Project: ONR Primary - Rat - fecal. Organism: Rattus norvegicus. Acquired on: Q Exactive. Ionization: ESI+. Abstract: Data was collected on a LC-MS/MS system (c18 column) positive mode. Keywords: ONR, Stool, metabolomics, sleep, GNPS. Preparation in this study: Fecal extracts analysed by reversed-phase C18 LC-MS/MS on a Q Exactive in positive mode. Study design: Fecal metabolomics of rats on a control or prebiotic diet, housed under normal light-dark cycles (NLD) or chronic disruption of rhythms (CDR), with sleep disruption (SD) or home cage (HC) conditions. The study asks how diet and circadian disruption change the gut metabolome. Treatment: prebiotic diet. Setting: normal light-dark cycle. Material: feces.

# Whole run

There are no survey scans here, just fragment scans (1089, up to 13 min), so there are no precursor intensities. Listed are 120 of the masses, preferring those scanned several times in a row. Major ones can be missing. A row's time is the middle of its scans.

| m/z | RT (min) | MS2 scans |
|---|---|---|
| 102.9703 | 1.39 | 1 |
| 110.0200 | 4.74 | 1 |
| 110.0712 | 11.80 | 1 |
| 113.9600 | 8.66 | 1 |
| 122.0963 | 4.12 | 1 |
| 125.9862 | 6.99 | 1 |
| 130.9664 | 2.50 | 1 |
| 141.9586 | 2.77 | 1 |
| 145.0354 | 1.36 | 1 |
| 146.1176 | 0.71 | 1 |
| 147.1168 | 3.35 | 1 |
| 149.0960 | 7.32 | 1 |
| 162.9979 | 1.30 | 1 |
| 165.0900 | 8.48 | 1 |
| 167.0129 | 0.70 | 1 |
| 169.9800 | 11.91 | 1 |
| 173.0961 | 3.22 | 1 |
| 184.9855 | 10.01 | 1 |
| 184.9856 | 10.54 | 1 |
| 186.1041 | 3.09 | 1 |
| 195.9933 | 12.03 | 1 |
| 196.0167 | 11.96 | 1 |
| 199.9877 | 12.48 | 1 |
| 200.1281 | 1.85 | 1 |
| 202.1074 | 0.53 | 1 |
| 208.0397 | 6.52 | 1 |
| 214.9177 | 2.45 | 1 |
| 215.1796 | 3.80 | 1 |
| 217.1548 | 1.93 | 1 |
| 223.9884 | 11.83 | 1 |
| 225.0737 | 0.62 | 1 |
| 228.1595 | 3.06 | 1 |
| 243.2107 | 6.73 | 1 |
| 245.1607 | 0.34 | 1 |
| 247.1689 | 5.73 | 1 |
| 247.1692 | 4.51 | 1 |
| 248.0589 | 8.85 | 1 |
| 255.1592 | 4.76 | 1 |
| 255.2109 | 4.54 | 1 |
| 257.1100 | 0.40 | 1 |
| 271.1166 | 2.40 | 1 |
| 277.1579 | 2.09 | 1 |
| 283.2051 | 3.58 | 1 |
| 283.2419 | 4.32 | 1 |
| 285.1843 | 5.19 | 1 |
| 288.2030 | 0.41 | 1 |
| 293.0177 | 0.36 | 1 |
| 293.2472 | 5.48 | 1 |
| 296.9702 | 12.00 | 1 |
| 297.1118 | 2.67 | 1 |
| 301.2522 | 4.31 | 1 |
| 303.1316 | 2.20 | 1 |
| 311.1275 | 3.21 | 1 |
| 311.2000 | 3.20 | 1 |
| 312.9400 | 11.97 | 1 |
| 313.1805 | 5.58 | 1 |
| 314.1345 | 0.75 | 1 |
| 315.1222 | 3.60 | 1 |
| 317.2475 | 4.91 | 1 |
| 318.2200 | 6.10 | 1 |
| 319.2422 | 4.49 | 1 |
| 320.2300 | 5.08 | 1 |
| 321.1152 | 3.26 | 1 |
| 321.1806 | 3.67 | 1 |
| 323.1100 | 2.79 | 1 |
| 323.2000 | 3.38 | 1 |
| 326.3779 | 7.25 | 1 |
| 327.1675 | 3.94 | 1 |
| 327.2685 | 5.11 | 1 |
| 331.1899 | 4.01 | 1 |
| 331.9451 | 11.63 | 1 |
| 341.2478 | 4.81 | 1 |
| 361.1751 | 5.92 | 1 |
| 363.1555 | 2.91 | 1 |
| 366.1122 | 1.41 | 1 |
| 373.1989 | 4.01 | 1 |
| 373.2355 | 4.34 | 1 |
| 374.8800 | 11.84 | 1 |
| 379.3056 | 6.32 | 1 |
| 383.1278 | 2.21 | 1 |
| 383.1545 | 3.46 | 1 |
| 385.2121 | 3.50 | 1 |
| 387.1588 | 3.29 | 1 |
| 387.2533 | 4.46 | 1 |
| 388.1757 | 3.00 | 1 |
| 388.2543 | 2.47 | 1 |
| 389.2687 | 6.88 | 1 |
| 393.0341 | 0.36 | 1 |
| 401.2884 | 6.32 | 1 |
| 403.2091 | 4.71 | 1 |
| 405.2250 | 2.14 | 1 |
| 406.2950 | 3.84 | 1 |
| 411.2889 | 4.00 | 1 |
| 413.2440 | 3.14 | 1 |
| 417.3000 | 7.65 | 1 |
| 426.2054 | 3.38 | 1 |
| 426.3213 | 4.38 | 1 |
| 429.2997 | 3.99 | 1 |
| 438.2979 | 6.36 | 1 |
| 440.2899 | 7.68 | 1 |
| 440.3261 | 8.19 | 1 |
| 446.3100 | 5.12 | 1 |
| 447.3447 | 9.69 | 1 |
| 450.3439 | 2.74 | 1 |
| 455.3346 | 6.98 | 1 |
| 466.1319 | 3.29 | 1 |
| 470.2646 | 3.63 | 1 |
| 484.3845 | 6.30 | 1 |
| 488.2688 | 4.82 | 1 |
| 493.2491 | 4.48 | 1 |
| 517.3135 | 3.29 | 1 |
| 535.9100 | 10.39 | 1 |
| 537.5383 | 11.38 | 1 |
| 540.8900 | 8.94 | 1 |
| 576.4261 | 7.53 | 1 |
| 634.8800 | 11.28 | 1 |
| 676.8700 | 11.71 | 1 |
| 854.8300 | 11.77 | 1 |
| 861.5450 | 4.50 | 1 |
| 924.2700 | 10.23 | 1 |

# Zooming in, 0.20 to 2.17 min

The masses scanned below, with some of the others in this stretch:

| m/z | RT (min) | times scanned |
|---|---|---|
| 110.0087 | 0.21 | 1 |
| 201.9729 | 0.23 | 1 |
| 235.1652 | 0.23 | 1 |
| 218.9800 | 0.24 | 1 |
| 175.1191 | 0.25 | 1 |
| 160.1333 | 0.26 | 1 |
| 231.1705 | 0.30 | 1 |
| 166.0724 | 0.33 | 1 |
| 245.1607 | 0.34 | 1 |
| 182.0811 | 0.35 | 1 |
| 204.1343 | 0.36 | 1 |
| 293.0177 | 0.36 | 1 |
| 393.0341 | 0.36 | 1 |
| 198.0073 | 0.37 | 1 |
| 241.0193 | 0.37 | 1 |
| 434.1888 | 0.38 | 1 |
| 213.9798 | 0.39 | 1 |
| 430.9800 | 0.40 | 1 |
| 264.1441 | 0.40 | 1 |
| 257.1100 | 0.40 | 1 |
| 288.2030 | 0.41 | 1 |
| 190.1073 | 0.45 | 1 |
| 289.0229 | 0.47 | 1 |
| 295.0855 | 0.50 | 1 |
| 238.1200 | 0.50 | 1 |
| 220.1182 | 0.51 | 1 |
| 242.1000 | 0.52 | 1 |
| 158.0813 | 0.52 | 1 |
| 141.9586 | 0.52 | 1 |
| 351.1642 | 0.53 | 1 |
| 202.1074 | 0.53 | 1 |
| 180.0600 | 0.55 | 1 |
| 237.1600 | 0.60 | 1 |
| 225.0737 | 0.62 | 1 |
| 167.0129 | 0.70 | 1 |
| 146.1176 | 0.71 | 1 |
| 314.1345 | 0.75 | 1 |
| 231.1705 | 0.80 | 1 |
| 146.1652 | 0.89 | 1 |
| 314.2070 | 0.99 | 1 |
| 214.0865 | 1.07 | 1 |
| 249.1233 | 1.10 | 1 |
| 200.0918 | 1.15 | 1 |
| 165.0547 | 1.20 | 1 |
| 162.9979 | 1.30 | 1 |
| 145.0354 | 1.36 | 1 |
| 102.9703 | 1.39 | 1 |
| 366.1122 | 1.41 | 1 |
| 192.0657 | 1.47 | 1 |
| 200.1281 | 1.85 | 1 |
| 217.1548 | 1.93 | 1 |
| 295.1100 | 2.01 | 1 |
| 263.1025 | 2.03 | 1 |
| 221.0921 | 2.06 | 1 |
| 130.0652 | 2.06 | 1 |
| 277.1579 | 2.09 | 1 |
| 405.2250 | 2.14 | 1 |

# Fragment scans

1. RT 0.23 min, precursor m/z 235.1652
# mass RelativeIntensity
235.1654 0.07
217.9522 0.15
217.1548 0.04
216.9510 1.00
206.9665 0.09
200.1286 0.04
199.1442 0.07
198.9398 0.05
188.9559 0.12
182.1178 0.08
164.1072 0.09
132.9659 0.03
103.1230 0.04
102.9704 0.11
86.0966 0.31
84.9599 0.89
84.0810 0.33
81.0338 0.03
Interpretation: Ion formula probably C10H23N2O4+. This ion alone may not settle the call. Much of the strong signal is not assigned to this ion.

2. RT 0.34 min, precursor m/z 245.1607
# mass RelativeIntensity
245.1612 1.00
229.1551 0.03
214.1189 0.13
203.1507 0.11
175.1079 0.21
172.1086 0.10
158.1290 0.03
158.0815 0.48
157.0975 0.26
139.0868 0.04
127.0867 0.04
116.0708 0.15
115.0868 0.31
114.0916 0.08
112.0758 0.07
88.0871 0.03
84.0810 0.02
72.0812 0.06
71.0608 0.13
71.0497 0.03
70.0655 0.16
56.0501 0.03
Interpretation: C10H21N4O3+; most likely C10H20N4O3 as [M+H]+. No structure assigned. (p = 0.98). Likely class: Carboxylic acids and derivatives.
Fragment ions:
- 56.0501 C3H6N+
- 70.0655 C4H8N+
- 71.0497 C4H7O+
- 71.0608 C3H7N2+
- 72.0812 C4H10N+
- 84.0810 C5H10N+
- 88.0871 C3H10N3+
- 112.0758 C6H10NO+
- 114.0916 C6H12NO+
- 115.0868 C5H11N2O+
- 116.0708 C5H10NO2+
- 127.0867 C6H11N2O+
- 139.0868 C7H11N2O+
- 157.0975 C7H13N2O2+ (C3H8N2O lost)
- 158.0815 C7H12NO3+ (C3H9N3 lost)
- 158.1290 C7H16N3O+ (C3H5NO2 lost)
- 172.1086 C7H14N3O2+ (C3H7NO lost)
- 175.1079 C7H15N2O3+ (C3H6N2 lost)
- 203.1507 C8H19N4O2+ (C2H2O lost)
- 214.1189 C9H16N3O3+ (CH5N lost)
- 245.1612 precursor
Chance of each structure for C10H20N4O3 [M+H]+:
- CN=C(NC)NCCCC(NC(C)=O)C(=O)O (in silico), p=23%
- something else, p=77%

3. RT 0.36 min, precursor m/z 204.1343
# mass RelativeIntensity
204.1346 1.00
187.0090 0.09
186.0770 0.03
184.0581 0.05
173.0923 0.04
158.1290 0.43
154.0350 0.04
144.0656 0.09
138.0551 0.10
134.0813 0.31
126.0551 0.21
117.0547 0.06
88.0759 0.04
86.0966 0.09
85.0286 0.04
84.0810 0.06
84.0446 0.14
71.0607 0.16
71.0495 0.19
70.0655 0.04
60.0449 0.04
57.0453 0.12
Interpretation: C8H18N3O3+; most likely C8H17N3O3 as [M+H]+. No structure assigned. (p = 0.95).
Fragment ions:
- 57.0453 C2H5N2+
- 60.0449 C2H6NO+
- 70.0655 C4H8N+
- 71.0495 C4H7O+
- 71.0607 C3H7N2+
- 84.0446 C4H6NO+
- 84.0810 C5H10N+
- 85.0286 C4H5O2+
- 86.0966 C5H12N+
- 88.0759 C4H10NO+
- 117.0547 C5H9O3+ (C3H9N3 lost)
- 126.0551 C6H8NO2+
- 134.0813 C5H12NO3+ (C3H6N2 lost)
- 144.0656 C6H10NO3+ (C2H8N2 lost)
- 158.1290 C7H16N3O+ (CH2O2 lost)
- 173.0923 C7H13N2O3+ (CH5N lost)
- 204.1346 precursor
Chance of each structure for C8H17N3O3 [M+H]+:
- CN=C(NC)NCCCC(O)C(=O)O (in silico), p=20%
- something else, p=80%

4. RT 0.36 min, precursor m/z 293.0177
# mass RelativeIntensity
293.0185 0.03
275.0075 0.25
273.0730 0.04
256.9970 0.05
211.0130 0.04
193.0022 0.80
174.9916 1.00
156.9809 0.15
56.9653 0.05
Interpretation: Reads as metal adduct ion. (p = 0.62)

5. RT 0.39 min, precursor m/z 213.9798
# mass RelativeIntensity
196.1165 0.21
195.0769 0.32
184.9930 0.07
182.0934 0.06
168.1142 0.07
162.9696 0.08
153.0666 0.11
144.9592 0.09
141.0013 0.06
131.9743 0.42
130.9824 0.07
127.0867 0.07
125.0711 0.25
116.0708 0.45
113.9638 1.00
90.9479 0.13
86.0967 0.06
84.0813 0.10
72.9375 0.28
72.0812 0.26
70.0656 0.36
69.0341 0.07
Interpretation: Reads as inorganic or metal-containing ion. (p = 0.80)

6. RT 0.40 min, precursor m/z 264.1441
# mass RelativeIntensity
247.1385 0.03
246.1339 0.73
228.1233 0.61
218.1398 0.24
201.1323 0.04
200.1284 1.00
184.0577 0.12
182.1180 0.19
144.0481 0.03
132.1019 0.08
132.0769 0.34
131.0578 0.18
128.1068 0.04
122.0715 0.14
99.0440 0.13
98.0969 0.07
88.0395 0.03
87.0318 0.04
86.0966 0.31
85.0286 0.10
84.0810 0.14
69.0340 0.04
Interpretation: C11H22NO6+; most likely C11H21NO6 as [M+H]+. No structure assigned. (p = 0.96). Likely class: Carboxylic acids and derivatives.
Fragment ions:
- 84.0810 C5H10N+
- 85.0286 C4H5O2+
- 86.0966 C5H12N+
- 98.0969 C6H12N+
- 99.0440 C5H7O2+
- 132.1019 C6H14NO2+
- 182.1180 C10H16NO2+
- 200.1284 C10H18NO3+ (CH2O2 + H2O lost)
- 218.1398 C10H20NO4+ (CH2O2 lost)
- 228.1233 C11H18NO4+ (2 H2O lost)
- 246.1339 C11H20NO5+ (H2O lost)
Chance of each structure for C11H21NO6 [M+H]+:
- CC(C)CC(NCC(=O)C(O)C(O)CO)C(=O)O, p=42%
- CC(C)CC(NCC1(O)OCC(O)C1O)C(=O)O (in silico), p=6%
- CCC(C)C(NCC(=O)C(O)C(O)CO)C(=O)O, p=4%
- something else, p=48%

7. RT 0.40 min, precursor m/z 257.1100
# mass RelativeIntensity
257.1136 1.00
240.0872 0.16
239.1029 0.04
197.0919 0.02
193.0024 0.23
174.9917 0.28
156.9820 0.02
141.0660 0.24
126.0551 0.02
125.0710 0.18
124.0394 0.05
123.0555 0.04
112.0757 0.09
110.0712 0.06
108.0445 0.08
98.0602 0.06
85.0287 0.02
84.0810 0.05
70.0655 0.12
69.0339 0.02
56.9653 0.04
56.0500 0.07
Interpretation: Small ions: 112.0757 C6H10NO+, 98.0602 C5H8NO+, 85.0287 C4H5O2+, 84.0810 C5H10N+, 70.0655 C4H8N+, 69.0339 C4H5O+, 56.0500 C3H6N+.

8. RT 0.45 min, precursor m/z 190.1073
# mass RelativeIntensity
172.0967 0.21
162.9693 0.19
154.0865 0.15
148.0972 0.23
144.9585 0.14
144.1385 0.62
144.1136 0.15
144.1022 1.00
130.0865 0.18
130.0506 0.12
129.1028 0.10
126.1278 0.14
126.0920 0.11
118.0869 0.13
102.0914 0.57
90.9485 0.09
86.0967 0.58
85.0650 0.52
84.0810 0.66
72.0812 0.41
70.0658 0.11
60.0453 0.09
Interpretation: Ion formula C8H16NO4+; adduct and structure open. (p = 1.00). Likely class: Carboxylic acids and derivatives.
Fragment ions:
- 60.0453 C2H6NO+
- 70.0658 C4H8N+
- 72.0812 C4H10N+
- 84.0810 C5H10N+
- 85.0650 C5H9O+
- 86.0967 C5H12N+
- 102.0914 C5H12NO+ (C3H4O3 lost)
- 118.0869 C5H12NO2+ (C3H4O2 lost)
- 126.0920 C7H12NO+ (CH2O2 + H2O lost)
- 130.0506 C5H8NO3+ (C3H8O lost)
- 130.0865 C6H12NO2+ (C2H4O2 lost)
- 144.1022 C7H14NO2+ (CH2O2 lost)
- 148.0972 C6H14NO3+ (C2H2O lost)
- 154.0865 C8H12NO2+ (2 H2O lost)
- 172.0967 C8H14NO3+ (H2O lost)

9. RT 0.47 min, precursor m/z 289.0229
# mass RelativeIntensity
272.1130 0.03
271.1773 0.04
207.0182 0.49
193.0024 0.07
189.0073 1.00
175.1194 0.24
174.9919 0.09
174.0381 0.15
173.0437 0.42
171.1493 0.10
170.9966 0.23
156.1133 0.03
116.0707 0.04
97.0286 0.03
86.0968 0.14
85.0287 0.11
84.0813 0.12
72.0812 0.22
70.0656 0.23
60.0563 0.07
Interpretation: Small ions: 86.0968 C5H12N+, 85.0287 C4H5O2+, 84.0813 C5H10N+, 72.0812 C4H10N+, 70.0656 C4H8N+.

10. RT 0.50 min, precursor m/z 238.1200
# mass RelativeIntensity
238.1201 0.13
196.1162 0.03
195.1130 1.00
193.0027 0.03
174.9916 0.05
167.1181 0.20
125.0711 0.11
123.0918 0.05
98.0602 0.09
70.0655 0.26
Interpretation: Ion formula C11H16N3O3+; adduct and structure open. (p = 0.91).
Fragment ions:
- 70.0655 C4H8N+
- 98.0602 C5H8NO+
- 123.0918 C7H11N2+
- 125.0711 C6H9N2O+
- 167.1181 C9H15N2O+ (C2HNO2 lost)
- 195.1130 C10H15N2O2+ (HNCO lost)
- 238.1201 precursor

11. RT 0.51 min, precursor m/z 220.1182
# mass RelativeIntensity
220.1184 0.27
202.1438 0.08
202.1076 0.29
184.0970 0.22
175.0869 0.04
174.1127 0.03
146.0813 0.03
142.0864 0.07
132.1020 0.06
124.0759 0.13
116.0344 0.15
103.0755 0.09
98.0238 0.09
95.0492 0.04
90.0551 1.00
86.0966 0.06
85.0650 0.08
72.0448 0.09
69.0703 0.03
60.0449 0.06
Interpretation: [M+H]+, C9H17NO5, CC(C)(CO)C(O)C(=O)NCCC(=O)O, pantothenic acid [level 2]. Compound class: Organooxygen compounds.
Fragment ions:
- 69.0703 C5H9+
- 72.0448 C3H6NO+
- 85.0650 C5H9O+
- 86.0966 C5H12N+
- 90.0551 C3H8NO2+
- 95.0492 C6H7O+
- 98.0238 C4H4NO2+
- 103.0755 C5H11O2+
- 116.0344 C4H6NO3+
- 124.0759 C7H10NO+
- 142.0864 C7H12NO2+ (C2H6O3 lost)
- 174.1127 C8H16NO3+ (CH2O2 lost)
- 184.0970 C9H14NO3+ (2 H2O lost)
- 202.1076 C9H16NO4+ (H2O lost)
- 220.1184 precursor

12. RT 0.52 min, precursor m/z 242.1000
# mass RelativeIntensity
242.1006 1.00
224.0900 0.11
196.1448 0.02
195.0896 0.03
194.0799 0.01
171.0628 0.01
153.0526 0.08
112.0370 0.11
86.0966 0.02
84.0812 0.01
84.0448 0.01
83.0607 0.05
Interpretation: Comes out with scan 11, and together they fit one molecule, C9H17NO5, as [M+H]+ there and [M+Na]+ here. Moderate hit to pantothenic acid, CC(C)(CO)C(O)C(=O)NCCC(=O)O; C9H17NO5 as [M+Na]+. The formula is firmer than the structure. Class: Organooxygen compounds.
Fragment ions:
- 112.0370 C3H7NNaO2+
- 153.0526 C6H10NaO3+ (C3H7NO2 lost)
- 171.0628 C6H12NaO4+ (C3H5NO lost)
- 194.0799 C8H13NNaO3+ (CH4O2 lost)
- 224.0900 C9H15NNaO4+ (H2O lost)
- 242.1006 precursor

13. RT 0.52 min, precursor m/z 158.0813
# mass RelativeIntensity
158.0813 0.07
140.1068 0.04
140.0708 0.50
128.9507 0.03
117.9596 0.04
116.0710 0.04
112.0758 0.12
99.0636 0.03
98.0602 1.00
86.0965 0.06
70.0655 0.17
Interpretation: Level 3: related to the [M+H-2H2O]+ ion of pantothenic acid, CC(C)(CO)C(O)C(=O)NCCC(=O)O, with -C2H2 (-26.0157 Da). Ion formula C7H12NO3+. Treat the relationship as a lead only.
Fragment ions:
- 70.0655 C4H8N+ (C3H4O3 lost)
- 86.0965 C5H12N+ (C2O3 lost)
- 98.0602 C5H8NO+ (C2H4O2 lost)
- 112.0758 C6H10NO+ (CH2O2 lost)
- 116.0710 C5H10NO2+ (C2H2O lost)
- 140.0708 C7H10NO2+ (H2O lost)
- 158.0813 precursor

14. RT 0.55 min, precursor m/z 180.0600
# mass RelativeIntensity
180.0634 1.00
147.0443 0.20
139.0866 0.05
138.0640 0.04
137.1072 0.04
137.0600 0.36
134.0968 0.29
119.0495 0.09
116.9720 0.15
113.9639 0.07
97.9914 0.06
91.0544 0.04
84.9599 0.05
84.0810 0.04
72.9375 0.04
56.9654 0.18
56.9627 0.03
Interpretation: Small ions: 91.0544 C7H7+.

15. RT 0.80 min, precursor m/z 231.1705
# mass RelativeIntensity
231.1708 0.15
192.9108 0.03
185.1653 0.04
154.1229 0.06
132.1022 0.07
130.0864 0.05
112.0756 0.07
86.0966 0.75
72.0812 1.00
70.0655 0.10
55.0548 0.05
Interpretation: [M+H]+ of ValylIsoleucine (C11H22N2O3); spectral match. CCC(C)C(NC(=O)C(N)C(C)C)C(=O)O No standard was run, so an isomer is possible.
Fragment ions:
- 55.0548 C4H7+
- 70.0655 C4H8N+
- 72.0812 C4H10N+
- 86.0966 C5H12N+
- 132.1022 C6H14NO2+ (C5H9NO lost)
- 185.1653 C10H21N2O+ (CH2O2 lost)
- 231.1708 precursor

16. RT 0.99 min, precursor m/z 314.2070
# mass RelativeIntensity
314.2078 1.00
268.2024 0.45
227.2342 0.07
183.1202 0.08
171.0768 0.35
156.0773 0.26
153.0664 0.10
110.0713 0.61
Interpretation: Ion formula C15H28N3O4+; adduct and structure open. (p = 0.98).
Fragment ions:
- 110.0713 C5H8N3+
- 153.0664 C7H9N2O2+
- 156.0773 C6H10N3O2+
- 171.0768 C7H11N2O3+
- 268.2024 C14H26N3O2+ (CH2O2 lost)
- 314.2078 precursor
Chance of each structure for C15H27N3O4 [M+H]+:
- CCCCCC(O)C(CCO)n1cnc(CC(N)C(=O)O)c1 (in silico), p=15%
- something else, p=85%

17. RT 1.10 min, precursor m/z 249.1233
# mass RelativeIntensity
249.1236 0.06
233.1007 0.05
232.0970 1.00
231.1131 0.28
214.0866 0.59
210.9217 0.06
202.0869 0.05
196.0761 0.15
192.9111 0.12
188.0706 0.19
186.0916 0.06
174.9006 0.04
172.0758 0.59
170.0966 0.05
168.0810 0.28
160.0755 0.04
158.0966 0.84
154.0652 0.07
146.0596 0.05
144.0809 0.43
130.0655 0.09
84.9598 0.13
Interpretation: C13H17N2O3+; most likely C13H16N2O3 as [M+H]+. No structure assigned. (p = 0.80).
Fragment ions:
- 130.0655 C9H8N+
- 144.0809 C10H10N+
- 146.0596 C9H8NO+
- 154.0652 C11H8N+
- 158.0966 C11H12N+ (C2H5NO3 lost)
- 160.0755 C10H10NO+ (C3H7NO2 lost)
- 168.0810 C12H10N+
- 170.0966 C12H12N+ (CH5NO3 lost)
- 172.0758 C11H10NO+ (C2H7NO2 lost)
- 186.0916 C12H12NO+ (CH5NO2 lost)
- 188.0706 C11H10NO2+ (C2H7NO lost)
- 196.0761 C13H10NO+ (2 H2O + NH3 lost)
- 202.0869 C12H12NO2+ (CH5NO lost)
- 214.0866 C13H12NO2+ (H2O + NH3 lost)
- 231.1131 C13H15N2O2+ (H2O lost)
- 232.0970 C13H14NO3+ (NH3 lost)
- 249.1236 precursor
Chance of each structure for C13H16N2O3 [M+H]+:
- 2-amino-3-[2-(2-hydroxyethyl)-1H-indol-3-yl]propanoic acid, NC(Cc1c(CCO)[nH]c2ccccc12)C(=O)O, p=19%
- NC(CC12OCCC1Nc1ccccc12)C(=O)O, p=3%
- NC(CC12CCOC1Nc1ccccc12)C(=O)O, p=3%
- something else, p=75%

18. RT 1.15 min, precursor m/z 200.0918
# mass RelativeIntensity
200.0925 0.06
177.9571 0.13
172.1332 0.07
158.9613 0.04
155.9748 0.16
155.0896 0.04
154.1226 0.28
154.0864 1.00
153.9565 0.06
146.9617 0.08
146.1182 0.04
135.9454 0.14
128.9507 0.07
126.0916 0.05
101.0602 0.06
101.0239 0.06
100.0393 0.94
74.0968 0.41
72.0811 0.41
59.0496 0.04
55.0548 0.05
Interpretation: Ion formula C9H14NO4+; adduct and structure open. (p = 1.00). Likely class: Carboxylic acids and derivatives.
Fragment ions:
- 55.0548 C4H7+
- 72.0811 C4H10N+
- 100.0393 C4H6NO2+
- 101.0239 C4H5O3+ (C5H9NO lost)
- 101.0602 C5H9O2+ (C4H5NO2 lost)
- 126.0916 C7H12NO+ (C2H2O3 lost)
- 154.0864 C8H12NO2+ (CH2O2 lost)
- 200.0925 precursor
Chance of each structure:
- 2-(3-carboxypropanoylamino)-3-methylbutanoic acid, CC(C)C(NC(=O)CCC(=O)O)C(=O)O as [M+H-H2O]+, p=41%
- 2-(2,5-dihydroxypyrrol-1-yl)-3-methylbutanoic acid, CC(C)C(C(=O)O)n1c(O)ccc1O as [M+H]+, p=3%
- something else, p=56%

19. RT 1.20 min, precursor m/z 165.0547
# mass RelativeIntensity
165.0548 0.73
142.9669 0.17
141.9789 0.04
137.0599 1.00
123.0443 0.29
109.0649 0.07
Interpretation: Ion formula C9H9O3+; adduct and structure open. (p = 0.97).
Fragment ions:
- 109.0649 C7H9O+ (C2O2 lost)
- 123.0443 C7H7O2+ (C2H2O lost)
- 137.0599 C8H9O2+ (CO lost)
- 165.0548 precursor

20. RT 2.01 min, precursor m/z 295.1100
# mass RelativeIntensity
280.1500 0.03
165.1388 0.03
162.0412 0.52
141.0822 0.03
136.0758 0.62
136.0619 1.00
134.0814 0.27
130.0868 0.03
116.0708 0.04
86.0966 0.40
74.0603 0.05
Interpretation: Small ions: 162.0412 C6H4N5O+, 136.0758 C8H10NO+, 136.0619 C5H6N5+, 134.0814 C5H12NO3+, 86.0966 C5H12N+.

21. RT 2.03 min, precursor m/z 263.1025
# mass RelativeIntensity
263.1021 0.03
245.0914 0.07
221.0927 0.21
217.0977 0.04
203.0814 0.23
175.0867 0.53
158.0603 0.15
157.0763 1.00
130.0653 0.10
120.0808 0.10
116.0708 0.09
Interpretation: C13H15N2O4+; most likely C13H14N2O4 as [M+H]+. No structure assigned. (p = 0.99).
Fragment ions:
- 116.0708 C5H10NO2+
- 120.0808 C8H10N+
- 130.0653 C9H8N+
- 157.0763 C10H9N2+
- 158.0603 C10H8NO+
- 175.0867 C10H11N2O+ (C3H4O3 lost)
- 203.0814 C11H11N2O2+ (C2H4O2 lost)
- 221.0927 C11H13N2O3+ (C2H2O lost)
- 245.0914 C13H13N2O3+ (H2O lost)
- 263.1021 precursor
Chance of each structure for C13H14N2O4 [M+H]+:
- CC(=O)N1C(C(=O)O)CC2(O)c3ccccc3NC12, p=40%
- 2-acetamido-3-(2-oxo-1,3-dihydroindol-3-yl)propanoic acid, CC(=O)NC(CC1C(=O)Nc2ccccc21)C(=O)O, p=16%
- something else, p=44%

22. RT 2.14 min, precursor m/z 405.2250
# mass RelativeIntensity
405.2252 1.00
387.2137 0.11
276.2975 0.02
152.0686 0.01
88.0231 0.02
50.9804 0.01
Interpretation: Ion formula C21H34NaO6+; adduct and structure open. (p = 0.94).
Fragment ions:
- 387.2137 C21H32NaO5+ (H2O lost)
- 405.2252 precursor
Chance of each structure for C21H34O6 [M+Na]+:
- Stemphyloxin I, CCC(CO)C1C(C)(O)C(=O)C2CC(C)(O)CC(C)C2C1(C)C(=O)C=CO, p=35%
- Bicycloalternarene B, CC(=CCCC(C)(O)C1CC2=C(CCC(O)C2=O)O1)CCC(O)C(C)(C)O, p=6%
- Bicycloalternarene A, CC(C)=CCCC(C)(O)C(O)CCC(C)(O)C1CC2=C(CCC(O)C2=O)O1, p=4%
- something else, p=55%

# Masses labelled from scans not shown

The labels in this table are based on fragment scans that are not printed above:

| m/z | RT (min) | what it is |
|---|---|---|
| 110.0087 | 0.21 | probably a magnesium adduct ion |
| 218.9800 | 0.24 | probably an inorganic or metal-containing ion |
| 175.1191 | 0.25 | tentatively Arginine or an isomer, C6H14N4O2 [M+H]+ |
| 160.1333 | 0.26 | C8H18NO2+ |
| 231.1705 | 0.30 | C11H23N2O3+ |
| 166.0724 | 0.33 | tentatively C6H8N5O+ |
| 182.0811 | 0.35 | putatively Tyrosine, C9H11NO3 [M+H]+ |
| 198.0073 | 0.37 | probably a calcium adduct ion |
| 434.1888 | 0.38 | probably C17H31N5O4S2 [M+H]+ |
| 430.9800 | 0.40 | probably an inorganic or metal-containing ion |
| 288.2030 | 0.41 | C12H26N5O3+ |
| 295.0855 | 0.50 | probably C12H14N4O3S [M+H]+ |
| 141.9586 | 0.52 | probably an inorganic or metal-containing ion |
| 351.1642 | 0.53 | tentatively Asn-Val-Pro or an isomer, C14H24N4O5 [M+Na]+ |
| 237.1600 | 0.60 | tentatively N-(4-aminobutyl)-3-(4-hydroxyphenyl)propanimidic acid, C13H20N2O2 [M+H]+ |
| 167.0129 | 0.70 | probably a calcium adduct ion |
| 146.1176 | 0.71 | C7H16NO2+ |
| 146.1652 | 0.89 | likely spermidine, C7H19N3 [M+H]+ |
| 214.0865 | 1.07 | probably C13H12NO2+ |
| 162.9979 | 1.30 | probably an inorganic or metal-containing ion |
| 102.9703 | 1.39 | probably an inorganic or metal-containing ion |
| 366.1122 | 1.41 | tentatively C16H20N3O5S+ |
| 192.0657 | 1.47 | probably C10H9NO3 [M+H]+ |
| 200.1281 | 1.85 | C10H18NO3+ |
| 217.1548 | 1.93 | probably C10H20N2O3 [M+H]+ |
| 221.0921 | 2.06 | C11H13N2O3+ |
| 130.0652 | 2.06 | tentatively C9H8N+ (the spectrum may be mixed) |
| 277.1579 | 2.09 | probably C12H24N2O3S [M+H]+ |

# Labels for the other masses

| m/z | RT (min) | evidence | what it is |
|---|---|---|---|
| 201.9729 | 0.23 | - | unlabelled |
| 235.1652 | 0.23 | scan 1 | tentatively C10H23N2O4+ (the spectrum may be mixed) |
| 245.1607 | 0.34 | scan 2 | probably C10H20N4O3 [M+H]+ |
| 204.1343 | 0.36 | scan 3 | probably C8H17N3O3 [M+H]+ |
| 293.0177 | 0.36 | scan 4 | probably a metal adduct ion |
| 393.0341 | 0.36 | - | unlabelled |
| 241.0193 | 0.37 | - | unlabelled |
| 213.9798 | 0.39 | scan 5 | probably an inorganic or metal-containing ion |
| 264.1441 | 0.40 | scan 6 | probably C11H21NO6 [M+H]+ |
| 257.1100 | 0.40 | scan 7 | unlabelled |
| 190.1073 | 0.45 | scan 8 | C8H16NO4+ |
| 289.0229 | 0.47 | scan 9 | unlabelled |
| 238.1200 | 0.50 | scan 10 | C11H16N3O3+ |
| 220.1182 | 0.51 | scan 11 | putatively pantothenic acid, C9H17NO5 [M+H]+ |
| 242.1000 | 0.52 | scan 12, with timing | probably [M+Na]+ of the molecule that gives 220.1182 (putatively pantothenic acid) |
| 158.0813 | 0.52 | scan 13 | C7H12NO3+ |
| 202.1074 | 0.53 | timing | probably [M+H-H2O]+ of the molecule that gives 220.1182 (putatively pantothenic acid) |
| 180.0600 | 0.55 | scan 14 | unlabelled |
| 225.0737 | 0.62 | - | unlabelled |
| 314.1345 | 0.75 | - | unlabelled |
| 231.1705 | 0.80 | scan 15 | putatively ValylIsoleucine or an isomer, C11H22N2O3 [M+H]+ |
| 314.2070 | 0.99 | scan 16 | C15H28N3O4+ |
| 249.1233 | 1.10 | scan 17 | probably C13H16N2O3 [M+H]+ |
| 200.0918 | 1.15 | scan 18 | C9H14NO4+ |
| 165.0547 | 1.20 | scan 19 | C9H9O3+ |
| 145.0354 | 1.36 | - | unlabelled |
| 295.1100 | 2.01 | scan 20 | unlabelled |
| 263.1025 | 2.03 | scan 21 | probably C13H14N2O4 [M+H]+ |
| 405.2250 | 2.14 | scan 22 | C21H34NaO6+ |

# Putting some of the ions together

- At 0.51 min, 3 masses probably come from one molecule, putatively pantothenic acid (C9H17NO5): 220.1182 [M+H]+, 242.1000 [M+Na]+ and 202.1074 [M+H-H2O]+.